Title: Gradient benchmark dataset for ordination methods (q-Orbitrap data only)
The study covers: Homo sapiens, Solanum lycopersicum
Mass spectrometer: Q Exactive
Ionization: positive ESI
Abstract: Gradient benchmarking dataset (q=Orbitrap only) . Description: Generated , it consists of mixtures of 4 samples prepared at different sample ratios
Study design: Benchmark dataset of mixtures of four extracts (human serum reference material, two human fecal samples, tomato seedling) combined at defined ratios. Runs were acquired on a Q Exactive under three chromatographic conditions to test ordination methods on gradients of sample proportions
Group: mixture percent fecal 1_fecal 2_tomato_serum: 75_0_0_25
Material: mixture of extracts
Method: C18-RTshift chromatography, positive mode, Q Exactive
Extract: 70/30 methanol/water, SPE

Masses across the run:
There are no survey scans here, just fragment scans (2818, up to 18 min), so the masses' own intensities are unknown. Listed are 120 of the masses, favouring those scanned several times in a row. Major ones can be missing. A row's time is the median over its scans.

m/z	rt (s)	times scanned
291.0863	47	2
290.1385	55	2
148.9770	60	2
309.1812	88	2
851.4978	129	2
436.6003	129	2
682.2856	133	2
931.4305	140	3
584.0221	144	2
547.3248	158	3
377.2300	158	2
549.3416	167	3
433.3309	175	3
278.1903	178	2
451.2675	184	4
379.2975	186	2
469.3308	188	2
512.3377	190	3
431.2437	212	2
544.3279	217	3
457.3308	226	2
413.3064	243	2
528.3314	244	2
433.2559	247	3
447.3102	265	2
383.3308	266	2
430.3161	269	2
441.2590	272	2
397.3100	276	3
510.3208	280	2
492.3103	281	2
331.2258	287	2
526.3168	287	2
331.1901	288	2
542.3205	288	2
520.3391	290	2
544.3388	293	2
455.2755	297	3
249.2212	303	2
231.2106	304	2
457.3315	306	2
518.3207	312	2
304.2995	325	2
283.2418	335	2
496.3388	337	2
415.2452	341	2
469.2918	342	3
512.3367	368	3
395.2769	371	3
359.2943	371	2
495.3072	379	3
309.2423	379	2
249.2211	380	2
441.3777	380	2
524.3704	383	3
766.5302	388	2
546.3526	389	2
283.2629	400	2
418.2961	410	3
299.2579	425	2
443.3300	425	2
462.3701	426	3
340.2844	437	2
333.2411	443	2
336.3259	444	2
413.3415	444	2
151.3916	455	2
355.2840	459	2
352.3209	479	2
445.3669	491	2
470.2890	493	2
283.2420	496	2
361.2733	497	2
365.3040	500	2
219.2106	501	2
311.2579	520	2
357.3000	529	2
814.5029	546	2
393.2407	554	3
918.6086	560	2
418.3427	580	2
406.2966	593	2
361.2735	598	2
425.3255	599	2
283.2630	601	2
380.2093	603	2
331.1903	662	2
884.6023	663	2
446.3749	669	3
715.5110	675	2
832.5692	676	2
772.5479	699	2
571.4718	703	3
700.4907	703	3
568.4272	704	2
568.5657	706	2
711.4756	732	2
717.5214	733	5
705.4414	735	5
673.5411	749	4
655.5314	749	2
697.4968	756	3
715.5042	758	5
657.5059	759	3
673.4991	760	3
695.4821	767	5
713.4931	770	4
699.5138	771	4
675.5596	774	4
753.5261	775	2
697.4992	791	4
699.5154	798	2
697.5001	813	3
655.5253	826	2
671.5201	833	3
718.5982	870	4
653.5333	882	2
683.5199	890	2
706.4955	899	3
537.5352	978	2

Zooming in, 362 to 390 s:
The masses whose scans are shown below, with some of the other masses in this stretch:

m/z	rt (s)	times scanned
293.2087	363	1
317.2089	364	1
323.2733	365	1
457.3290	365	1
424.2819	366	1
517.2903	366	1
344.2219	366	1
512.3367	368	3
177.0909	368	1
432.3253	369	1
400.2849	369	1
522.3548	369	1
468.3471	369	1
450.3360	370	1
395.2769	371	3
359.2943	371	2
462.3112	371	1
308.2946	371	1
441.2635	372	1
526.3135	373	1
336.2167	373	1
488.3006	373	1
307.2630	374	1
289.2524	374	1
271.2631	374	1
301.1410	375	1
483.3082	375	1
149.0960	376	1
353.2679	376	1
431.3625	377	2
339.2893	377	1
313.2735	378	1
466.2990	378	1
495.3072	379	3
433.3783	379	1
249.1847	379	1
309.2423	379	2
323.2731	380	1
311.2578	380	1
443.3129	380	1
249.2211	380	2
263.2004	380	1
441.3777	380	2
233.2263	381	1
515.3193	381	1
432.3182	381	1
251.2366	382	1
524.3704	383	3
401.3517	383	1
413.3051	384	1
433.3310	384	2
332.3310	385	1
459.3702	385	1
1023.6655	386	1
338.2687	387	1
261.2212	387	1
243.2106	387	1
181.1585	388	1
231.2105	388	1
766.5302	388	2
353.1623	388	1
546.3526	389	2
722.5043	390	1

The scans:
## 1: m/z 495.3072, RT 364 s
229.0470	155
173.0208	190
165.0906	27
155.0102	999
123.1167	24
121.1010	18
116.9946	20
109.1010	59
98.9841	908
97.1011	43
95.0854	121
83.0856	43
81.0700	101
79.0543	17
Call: Ion C24H48O8P+, likely [M+H]+ of C24H47O8P; structure open. Confidence 0.99. Class: Glycerophospholipids.
Peak formulas, by exact mass:
81.0700: C6H9+
83.0856: C6H11+
95.0854: C7H11+
97.1011: C7H13+
98.9841: H4O4P+
109.1010: C8H13+
155.0102: C3H8O5P+
173.0208: C3H10O6P+
229.0470: C6H14O7P+

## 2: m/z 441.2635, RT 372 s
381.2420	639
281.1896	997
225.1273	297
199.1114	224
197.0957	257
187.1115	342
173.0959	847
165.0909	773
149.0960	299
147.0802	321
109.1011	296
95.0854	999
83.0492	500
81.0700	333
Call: The ion is C27H37O5+. Confidence 0.98.
Peak formulas, by exact mass:
81.0700: C6H9+
83.0492: C5H7O+
95.0854: C7H11+
109.1011: C8H13+
147.0802: C10H11O+
149.0960: C10H13O+
165.0909: C10H13O2+
173.0959: C12H13O+
187.1115: C13H15O+
197.0957: C14H13O+
199.1114: C14H15O+
225.1273: C16H17O+
281.1896: C20H25O+
381.2420: C25H33O3+

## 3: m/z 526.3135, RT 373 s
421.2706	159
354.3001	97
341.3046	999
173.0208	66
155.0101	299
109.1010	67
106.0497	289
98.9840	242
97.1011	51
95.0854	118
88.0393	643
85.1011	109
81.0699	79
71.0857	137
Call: [M+H]+ of LPS 18:0, C24H48NO9P. Confidence 0.94.
Peak formulas, by exact mass:
71.0857: C5H11+
81.0699: C6H9+
85.1011: C6H13+
88.0393: C3H6NO2+
95.0854: C7H11+
97.1011: C7H13+
98.9840: H4O4P+
106.0497: C3H8NO3+
109.1010: C8H13+
155.0101: C3H8O5P+
173.0208: C3H10O6P+
341.3046: C21H41O3+
354.3001: C21H40NO3+
421.2706: C21H42O6P+

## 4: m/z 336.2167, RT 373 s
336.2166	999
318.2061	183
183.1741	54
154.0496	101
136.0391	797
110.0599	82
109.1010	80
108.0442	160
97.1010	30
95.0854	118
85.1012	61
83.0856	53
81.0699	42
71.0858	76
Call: Tentatively 5-(dodecanoylamino)-2-hydroxybenzoic acid, CCCCCCCCCCCC(=O)Nc1ccc(O)c(C(=O)O)c1 or a related isomer (C19H29NO4, [M+H]+). Confidence 0.53.
Peak formulas, by exact mass:
71.0858: C5H11+
81.0699: C6H9+
83.0856: C6H11+
85.1012: C6H13+
95.0854: C7H11+
108.0442: C6H6NO+
109.1010: C8H13+
110.0599: C6H8NO+
136.0391: C7H6NO2+
154.0496: C7H8NO3+
183.1741: C12H23O+
318.2061: C19H28NO3+
336.2166: C19H30NO4+ precursor
Ranked candidates for C19H29NO4 [M+H]+:
5-(dodecanoylamino)-2-hydroxybenzoic acid, CCCCCCCCCCCC(=O)Nc1ccc(O)c(C(=O)O)c1 47%
not listed 53%

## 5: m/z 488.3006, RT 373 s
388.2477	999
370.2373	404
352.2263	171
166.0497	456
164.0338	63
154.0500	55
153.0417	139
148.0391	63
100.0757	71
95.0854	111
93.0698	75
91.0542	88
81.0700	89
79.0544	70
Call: Best ion formula, uncertain: C28H42NO6+. Confidence 0.78.
Peak formulas, by exact mass:
79.0544: C6H7+
81.0700: C6H9+
91.0542: C7H7+
93.0698: C7H9+
95.0854: C7H11+
100.0757: C5H10NO+
148.0391: C8H6NO2+
153.0417: C7H7NO3+•
154.0500: C7H8NO3+
164.0338: C8H6NO3+
166.0497: C8H8NO3+
352.2263: C23H30NO2+
370.2373: C23H32NO3+
388.2477: C23H34NO4+

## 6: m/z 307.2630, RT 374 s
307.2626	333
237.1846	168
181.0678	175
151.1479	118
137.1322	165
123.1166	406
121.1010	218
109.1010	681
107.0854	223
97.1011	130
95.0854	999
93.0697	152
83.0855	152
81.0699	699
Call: Ion C20H35O2+, likely [M+H]+ of C20H34O2; structure open. Confidence 0.82.
Peak formulas, by exact mass:
81.0699: C6H9+
83.0855: C6H11+
93.0697: C7H9+
95.0854: C7H11+
97.1011: C7H13+
107.0854: C8H11+
109.1010: C8H13+
137.1322: C10H17+
151.1479: C11H19+
237.1846: C15H25O2+
307.2626: C20H35O2+ precursor

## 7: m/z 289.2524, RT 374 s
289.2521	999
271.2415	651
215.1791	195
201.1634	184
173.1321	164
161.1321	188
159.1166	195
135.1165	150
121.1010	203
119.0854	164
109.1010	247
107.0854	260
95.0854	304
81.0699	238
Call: Elutes with scan 6, and the two masses fit one molecule, C20H34O2, as [M+H]+ there and [M+H-H2O]+ here. The ion is then C20H33O+.
Peak formulas, by exact mass:
81.0699: C6H9+
95.0854: C7H11+
107.0854: C8H11+
109.1010: C8H13+
119.0854: C9H11+
159.1166: C12H15+
161.1321: C12H17+
173.1321: C13H17+
201.1634: C15H21+
215.1791: C16H23+
271.2415: C20H31+
289.2521: C20H33O+ precursor

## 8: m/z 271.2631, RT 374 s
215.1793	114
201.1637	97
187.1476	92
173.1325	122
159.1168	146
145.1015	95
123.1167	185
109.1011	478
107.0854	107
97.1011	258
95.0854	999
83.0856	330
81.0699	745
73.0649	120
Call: The ion is C17H35O2+. Confidence 1.00.
Peak formulas, by exact mass:
73.0649: C4H9O+
81.0699: C6H9+
83.0856: C6H11+
95.0854: C7H11+
97.1011: C7H13+
107.0854: C8H11+
109.1011: C8H13+

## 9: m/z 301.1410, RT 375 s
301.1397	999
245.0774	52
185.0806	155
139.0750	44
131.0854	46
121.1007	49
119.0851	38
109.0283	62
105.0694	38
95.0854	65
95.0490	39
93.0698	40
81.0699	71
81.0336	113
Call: Ion C16H22NaO4+, likely [M+Na]+ of C16H22O4; structure open. Confidence 0.71.
Peak formulas, by exact mass:
81.0336: C5H5O+
81.0699: C6H9+
93.0698: C7H9+
95.0490: C6H7O+
95.0854: C7H11+
105.0694: C8H9+
109.0283: C6H5O2+
119.0851: C9H11+
131.0854: C10H11+
139.0750: C8H11O2+
185.0806: C9H13O4+
245.0774: C12H14NaO4+
301.1397: C16H22NaO4+ precursor
Ranked candidates for C16H22O4 [M+Na]+:
Diisobutyl phthalate, CC(C)COC(=O)c1ccccc1C(=O)OCC(C)C 8%
Dibutyl terephthalate, CCCCOC(=O)c1ccc(C(=O)OCCCC)cc1 5%
not listed 87%

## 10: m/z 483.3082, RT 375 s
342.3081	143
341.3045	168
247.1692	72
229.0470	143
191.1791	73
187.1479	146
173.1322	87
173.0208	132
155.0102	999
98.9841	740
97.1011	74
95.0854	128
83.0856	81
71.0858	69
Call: A weak lead: LPG O-17:1, C23H47O8P, [M+H]+. Confidence 0.62.
Peak formulas, by exact mass:
71.0858: C5H11+
83.0856: C6H11+
95.0854: C7H11+
97.1011: C7H13+
98.9841: H4O4P+
155.0102: C3H8O5P+
173.0208: C3H10O6P+
173.1322: C13H17+
187.1479: C14H19+
191.1791: C14H23+
229.0470: C6H14O7P+
247.1692: C16H23O2+
341.3045: C21H41O3+

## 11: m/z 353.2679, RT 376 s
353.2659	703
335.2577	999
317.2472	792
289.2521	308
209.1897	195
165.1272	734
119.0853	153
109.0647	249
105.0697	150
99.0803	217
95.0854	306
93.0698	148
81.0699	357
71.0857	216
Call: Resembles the [M+H]+ spectrum of FA 18:2;O (m/z 297.2424); the precursor differs by +C3H4O. 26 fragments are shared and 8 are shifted. That gives C21H36O4 ([M+H]+). Treat the relationship as a lead only.
Peak formulas, by exact mass:
81.0699: C6H9+
93.0698: C7H9+
95.0854: C7H11+
99.0803: C6H11O+
105.0697: C8H9+
119.0853: C9H11+
165.1272: C11H17O+
289.2521: C20H33O+
317.2472: C21H33O2+
335.2577: C21H35O3+
353.2659: C21H37O4+ precursor

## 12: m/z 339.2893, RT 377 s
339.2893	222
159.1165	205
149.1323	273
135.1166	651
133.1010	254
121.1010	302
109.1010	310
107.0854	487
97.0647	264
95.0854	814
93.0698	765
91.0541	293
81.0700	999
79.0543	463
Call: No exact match. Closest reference: FA 20:2 ([M+H]+ 309.2788), shifted by +30.0106 (+CH2O). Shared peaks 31, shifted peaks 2. Ion C21H39O3+, neutral C21H38O3. The link is tentative.
Peak formulas, by exact mass:
79.0543: C6H7+
81.0700: C6H9+
91.0541: C7H7+
93.0698: C7H9+
95.0854: C7H11+
97.0647: C6H9O+
107.0854: C8H11+
109.1010: C8H13+
149.1323: C11H17+
339.2893: C21H39O3+ precursor

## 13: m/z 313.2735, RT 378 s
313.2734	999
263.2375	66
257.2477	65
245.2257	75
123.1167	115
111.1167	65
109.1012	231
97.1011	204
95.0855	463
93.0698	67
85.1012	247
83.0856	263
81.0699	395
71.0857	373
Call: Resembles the [M+H-H2O]+ spectrum of FA 18:1;O2 (m/z 297.2424); the precursor differs by +CH4. 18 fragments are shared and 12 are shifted. Ion formula C19H37O3+. Treat the relationship as a lead only.
Peak formulas, by exact mass:
71.0857: C5H11+
81.0699: C6H9+
83.0856: C6H11+
85.1012: C6H13+
93.0698: C7H9+
95.0855: C7H11+
97.1011: C7H13+
109.1012: C8H13+
111.1167: C8H15+
313.2734: C19H37O3+ precursor

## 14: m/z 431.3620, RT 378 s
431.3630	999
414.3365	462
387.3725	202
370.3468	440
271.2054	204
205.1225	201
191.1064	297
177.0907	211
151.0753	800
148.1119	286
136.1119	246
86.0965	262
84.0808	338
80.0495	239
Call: Best ion formula, uncertain: C27H47N2O2+. Confidence 0.86.
Peak formulas, by exact mass:
80.0495: C5H6N+
84.0808: C5H10N+
86.0965: C5H12N+
136.1119: C9H14N+
148.1119: C10H14N+
151.0753: C9H11O2+
177.0907: C11H13O2+
191.1064: C12H15O2+
205.1225: C13H17O2+
271.2054: C19H27O+
370.3468: C26H44N+
387.3725: C26H47N2+
414.3365: C27H44NO2+
431.3630: C27H47N2O2+ precursor

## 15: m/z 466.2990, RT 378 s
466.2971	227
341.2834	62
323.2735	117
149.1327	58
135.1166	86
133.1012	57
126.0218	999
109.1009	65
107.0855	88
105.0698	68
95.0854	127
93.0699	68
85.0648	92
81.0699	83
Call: [M+H-H2O]+ of Taurolithocholic acid (C26H45NO5S); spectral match. CC(CCC(O)=NCCS(=O)(=O)O)C1CCC2C3CCC4CC(O)CCC4(C)C3CCC12C The spectrum does not separate it from (((7b)-7-hydroxy-24-oxocholan-24-yl)amino)ethanesulfonic acid (CC(CCC(=O)NCCS(=O)(=O)O)C1CCC2C3C(O)CC4CCCCC4(C)C3CCC12C).
Peak formulas, by exact mass:
81.0699: C6H9+
93.0699: C7H9+
95.0854: C7H11+
105.0698: C8H9+
107.0855: C8H11+
109.1009: C8H13+
126.0218: C2H8NO3S+
149.1327: C11H17+
323.2735: C24H35+
341.2834: C24H37O+
466.2971: C26H44NO4S+ precursor

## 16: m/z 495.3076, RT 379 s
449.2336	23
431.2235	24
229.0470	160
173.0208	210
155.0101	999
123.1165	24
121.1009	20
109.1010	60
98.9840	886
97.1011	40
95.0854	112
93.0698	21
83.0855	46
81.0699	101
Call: Ion C24H48O8P+, likely [M+H]+ of C24H47O8P; structure open. Confidence 0.99. Class: Glycerophospholipids.
Peak formulas, by exact mass:
81.0699: C6H9+
83.0855: C6H11+
95.0854: C7H11+
98.9840: H4O4P+
109.1010: C8H13+
155.0101: C3H8O5P+
173.0208: C3H10O6P+
229.0470: C6H14O7P+

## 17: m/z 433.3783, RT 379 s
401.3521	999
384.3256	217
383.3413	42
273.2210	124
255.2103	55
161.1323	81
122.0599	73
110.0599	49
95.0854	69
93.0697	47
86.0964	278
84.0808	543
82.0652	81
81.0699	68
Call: Formula candidates: C27H49N2O2+, score 0.61. If right, neutral C27H48N2O2, [M+H]+. Assuming C27H49N2O2+: peaks explained: 401.3521 C26H45N2O+, 384.3256 C26H42NO+, 383.3413 C26H43N2+, 273.2210 C19H29O+, 161.1323 C12H17+, 122.0599 C7H8NO+, 110.0599 C6H8NO+, 95.0854 C7H11+, 93.0697 C7H9+, 86.0964 C5H12N+, 84.0808 C5H10N+, 82.0652 C5H8N+, 81.0699 C6H9+. Precursor loses CH4O to 401.3521.

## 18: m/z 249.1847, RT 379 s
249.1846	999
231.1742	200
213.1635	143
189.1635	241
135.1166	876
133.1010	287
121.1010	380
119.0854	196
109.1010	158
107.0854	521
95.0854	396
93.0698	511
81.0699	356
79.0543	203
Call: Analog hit: FA 18:3;O | [M+H-H2O]+ | delta -28.0313 | -C2H4. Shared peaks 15, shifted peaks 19. That gives C16H25O2+. The scaffold is a hypothesis.
Peak formulas, by exact mass:
79.0543: C6H7+
81.0699: C6H9+
93.0698: C7H9+
95.0854: C7H11+
107.0854: C8H11+
109.1010: C8H13+
119.0854: C9H11+
189.1635: C14H21+
213.1635: C16H21+
231.1742: C16H23O+
249.1846: C16H25O2+ precursor

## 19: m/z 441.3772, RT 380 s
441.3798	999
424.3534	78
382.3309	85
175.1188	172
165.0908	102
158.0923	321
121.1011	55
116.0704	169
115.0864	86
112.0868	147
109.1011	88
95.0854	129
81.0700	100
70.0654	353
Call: Small ions: 158.0923 C6H12N3O2+, 116.0704 C5H10NO2+, 115.0864 C5H11N2O+, 112.0868 C5H10N3+, 109.1011 C8H13+, 95.0854 C7H11+, 81.0700 C6H9+, 70.0654 C4H8N+. Commonly read as 70.0654 (proline immonium), though other structures fit.

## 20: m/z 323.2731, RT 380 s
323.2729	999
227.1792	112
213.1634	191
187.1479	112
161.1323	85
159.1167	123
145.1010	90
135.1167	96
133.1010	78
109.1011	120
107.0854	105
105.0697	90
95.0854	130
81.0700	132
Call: The ion is C24H35+. Confidence 0.94.
Peak formulas, by exact mass:
81.0700: C6H9+
95.0854: C7H11+
105.0697: C8H9+
107.0854: C8H11+
109.1011: C8H13+
145.1010: C11H13+
159.1167: C12H15+
161.1323: C12H17+
187.1479: C14H19+
213.1634: C16H21+
227.1792: C17H23+
323.2729: C24H35+ precursor

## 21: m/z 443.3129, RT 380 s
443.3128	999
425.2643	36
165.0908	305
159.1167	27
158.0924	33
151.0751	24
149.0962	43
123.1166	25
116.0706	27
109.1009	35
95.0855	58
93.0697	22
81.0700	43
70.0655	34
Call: Formula candidates: C24H39N6O2+, score 0.26. Small ions: 159.1167 C12H15+, 158.0924 C6H12N3O2+, 149.0962 C10H13O+, 116.0706 C5H10NO2+, 109.1009 C8H13+, 95.0855 C7H11+, 93.0697 C7H9+, 81.0700 C6H9+, 70.0655 C4H8N+.

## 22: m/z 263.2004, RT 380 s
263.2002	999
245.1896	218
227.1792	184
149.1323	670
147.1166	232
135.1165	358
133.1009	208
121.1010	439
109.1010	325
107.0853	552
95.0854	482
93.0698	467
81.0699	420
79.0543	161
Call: The ion is C17H27O2+. Confidence 1.00.
Peak formulas, by exact mass:
79.0543: C6H7+
81.0699: C6H9+
93.0698: C7H9+
95.0854: C7H11+
107.0853: C8H11+
109.1010: C8H13+
147.1166: C11H15+
149.1323: C11H17+
227.1792: C17H23+
245.1896: C17H25O+
263.2002: C17H27O2+ precursor

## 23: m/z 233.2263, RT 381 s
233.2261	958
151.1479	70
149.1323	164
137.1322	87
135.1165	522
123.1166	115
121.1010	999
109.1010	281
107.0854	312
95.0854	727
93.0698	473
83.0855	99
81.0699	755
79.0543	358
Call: The ion is C17H29+. Confidence 1.00.
Peak formulas, by exact mass:
79.0543: C6H7+
81.0699: C6H9+
83.0855: C6H11+
93.0698: C7H9+
95.0854: C7H11+
107.0854: C8H11+
109.1010: C8H13+
137.1322: C10H17+
149.1323: C11H17+
151.1479: C11H19+
233.2261: C17H29+ precursor

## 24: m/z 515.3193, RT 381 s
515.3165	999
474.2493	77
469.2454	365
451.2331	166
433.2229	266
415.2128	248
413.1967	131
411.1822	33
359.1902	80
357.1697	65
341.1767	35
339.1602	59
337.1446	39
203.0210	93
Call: No annotation.

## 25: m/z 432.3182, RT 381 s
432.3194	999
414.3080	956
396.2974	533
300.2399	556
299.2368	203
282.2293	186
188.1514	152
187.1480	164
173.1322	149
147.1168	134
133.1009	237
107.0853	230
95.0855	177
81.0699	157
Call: Precursor loses H2O to 414.3080, 2 H2O to 396.2974. Small ions: 173.1322 C13H17+, 147.1168 C11H15+, 107.0853 C8H11+, 95.0855 C7H11+, 81.0699 C6H9+.

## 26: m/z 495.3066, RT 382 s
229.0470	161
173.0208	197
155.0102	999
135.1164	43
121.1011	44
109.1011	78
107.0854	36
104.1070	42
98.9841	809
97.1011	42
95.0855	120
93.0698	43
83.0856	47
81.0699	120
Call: Ion C24H48O8P+, likely [M+H]+ of C24H47O8P; structure open. Confidence 0.97.
Peak formulas, by exact mass:
81.0699: C6H9+
83.0856: C6H11+
93.0698: C7H9+
95.0855: C7H11+
97.1011: C7H13+
98.9841: H4O4P+
109.1011: C8H13+
155.0102: C3H8O5P+
173.0208: C3H10O6P+
229.0470: C6H14O7P+

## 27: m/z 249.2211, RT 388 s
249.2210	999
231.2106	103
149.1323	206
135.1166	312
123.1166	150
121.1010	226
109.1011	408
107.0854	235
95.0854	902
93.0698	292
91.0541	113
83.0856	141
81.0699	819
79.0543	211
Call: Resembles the [M+H-H2O]+ spectrum of FA 16:1 (m/z 237.2213); the precursor differs by +C. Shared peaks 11, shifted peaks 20. Ion formula C17H29O+. The scaffold is a hypothesis.
Peak formulas, by exact mass:
79.0543: C6H7+
81.0699: C6H9+
83.0856: C6H11+
91.0541: C7H7+
93.0698: C7H9+
95.0854: C7H11+
107.0854: C8H11+
109.1011: C8H13+
149.1323: C11H17+
231.2106: C17H27+
249.2210: C17H29O+ precursor

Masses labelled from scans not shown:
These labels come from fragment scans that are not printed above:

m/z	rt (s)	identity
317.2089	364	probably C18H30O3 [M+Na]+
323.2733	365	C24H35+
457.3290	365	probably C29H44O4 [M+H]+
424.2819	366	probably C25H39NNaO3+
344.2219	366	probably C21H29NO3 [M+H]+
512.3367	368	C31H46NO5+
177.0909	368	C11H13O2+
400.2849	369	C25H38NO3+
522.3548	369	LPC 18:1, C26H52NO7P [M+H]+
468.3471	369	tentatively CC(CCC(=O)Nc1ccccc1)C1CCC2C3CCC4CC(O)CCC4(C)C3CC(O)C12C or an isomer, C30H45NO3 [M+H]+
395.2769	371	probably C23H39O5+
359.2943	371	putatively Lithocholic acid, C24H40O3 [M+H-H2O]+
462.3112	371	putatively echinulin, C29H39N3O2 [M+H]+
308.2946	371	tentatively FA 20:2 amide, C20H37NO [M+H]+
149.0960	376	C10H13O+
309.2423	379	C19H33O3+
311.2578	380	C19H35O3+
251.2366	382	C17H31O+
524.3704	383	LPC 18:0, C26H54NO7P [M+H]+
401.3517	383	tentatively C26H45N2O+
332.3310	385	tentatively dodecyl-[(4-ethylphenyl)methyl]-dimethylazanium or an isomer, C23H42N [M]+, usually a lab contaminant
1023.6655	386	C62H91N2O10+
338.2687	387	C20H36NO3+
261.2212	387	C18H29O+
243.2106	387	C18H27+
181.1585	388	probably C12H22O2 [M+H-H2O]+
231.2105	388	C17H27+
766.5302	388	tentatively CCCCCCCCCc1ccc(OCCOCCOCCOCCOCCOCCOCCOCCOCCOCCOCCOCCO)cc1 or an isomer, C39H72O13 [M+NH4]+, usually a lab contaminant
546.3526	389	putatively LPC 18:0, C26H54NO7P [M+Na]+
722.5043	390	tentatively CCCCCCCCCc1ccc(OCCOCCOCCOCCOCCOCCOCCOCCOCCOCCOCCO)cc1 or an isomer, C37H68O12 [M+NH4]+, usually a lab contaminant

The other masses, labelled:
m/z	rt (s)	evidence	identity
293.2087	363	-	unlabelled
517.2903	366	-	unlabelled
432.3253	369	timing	probably [M+H-2H2O]+ of the molecule that gives 468.3471 (C30H45NO3)
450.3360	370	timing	probably [M+H-H2O]+ of the molecule that gives 468.3471 (C30H45NO3)
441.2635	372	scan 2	C27H37O5+
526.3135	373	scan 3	LPS 18:0, C24H48NO9P [M+H]+
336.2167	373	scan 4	tentatively 5-(dodecanoylamino)-2-hydroxybenzoic acid or an isomer, C19H29NO4 [M+H]+
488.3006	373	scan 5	tentatively C28H42NO6+
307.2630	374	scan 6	probably C20H34O2 [M+H]+
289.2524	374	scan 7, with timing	probably [M+H-H2O]+ of the molecule that gives 307.2630 (C20H34O2)
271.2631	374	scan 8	C17H35O2+
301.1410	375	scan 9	probably C16H22O4 [M+Na]+
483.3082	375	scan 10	tentatively LPG O-17:1, C23H47O8P [M+H]+
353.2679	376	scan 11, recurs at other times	probably C21H36O4 [M+H]+ (perhaps background, or a peak's tail)
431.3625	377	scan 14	tentatively C27H47N2O2+
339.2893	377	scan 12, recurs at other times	probably C21H38O3 [M+H]+ (perhaps background, or a peak's tail)
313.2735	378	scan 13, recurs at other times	C19H37O3+ (perhaps background, or a peak's tail)
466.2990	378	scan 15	putatively Taurolithocholic acid or an isomer, C26H45NO5S [M+H-H2O]+
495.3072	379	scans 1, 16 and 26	probably C24H47O8P [M+H]+
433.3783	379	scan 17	unlabelled
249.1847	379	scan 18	C16H25O2+
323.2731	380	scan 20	C24H35+
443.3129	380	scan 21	unlabelled
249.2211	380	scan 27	C17H29O+
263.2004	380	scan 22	C17H27O2+
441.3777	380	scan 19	unlabelled
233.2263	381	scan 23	C17H29+
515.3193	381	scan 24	unlabelled
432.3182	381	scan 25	unlabelled
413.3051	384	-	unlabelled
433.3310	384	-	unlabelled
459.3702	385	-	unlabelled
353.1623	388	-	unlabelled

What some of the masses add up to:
- At 369 s, 3 masses probably come from one molecule, tentatively CC(CCC(=O)Nc1ccccc1)C1CCC2C3CCC4CC(O)CCC4(C)C3CC(O)C12C or an isomer (C30H45NO3): 468.3471 [M+H]+, 450.3360 [M+H-H2O]+ and 432.3253 [M+H-2H2O]+.
- At 374 s, 2 masses probably come from one molecule, C20H34O2: 307.2630 [M+H]+ and 289.2524 [M+H-H2O]+.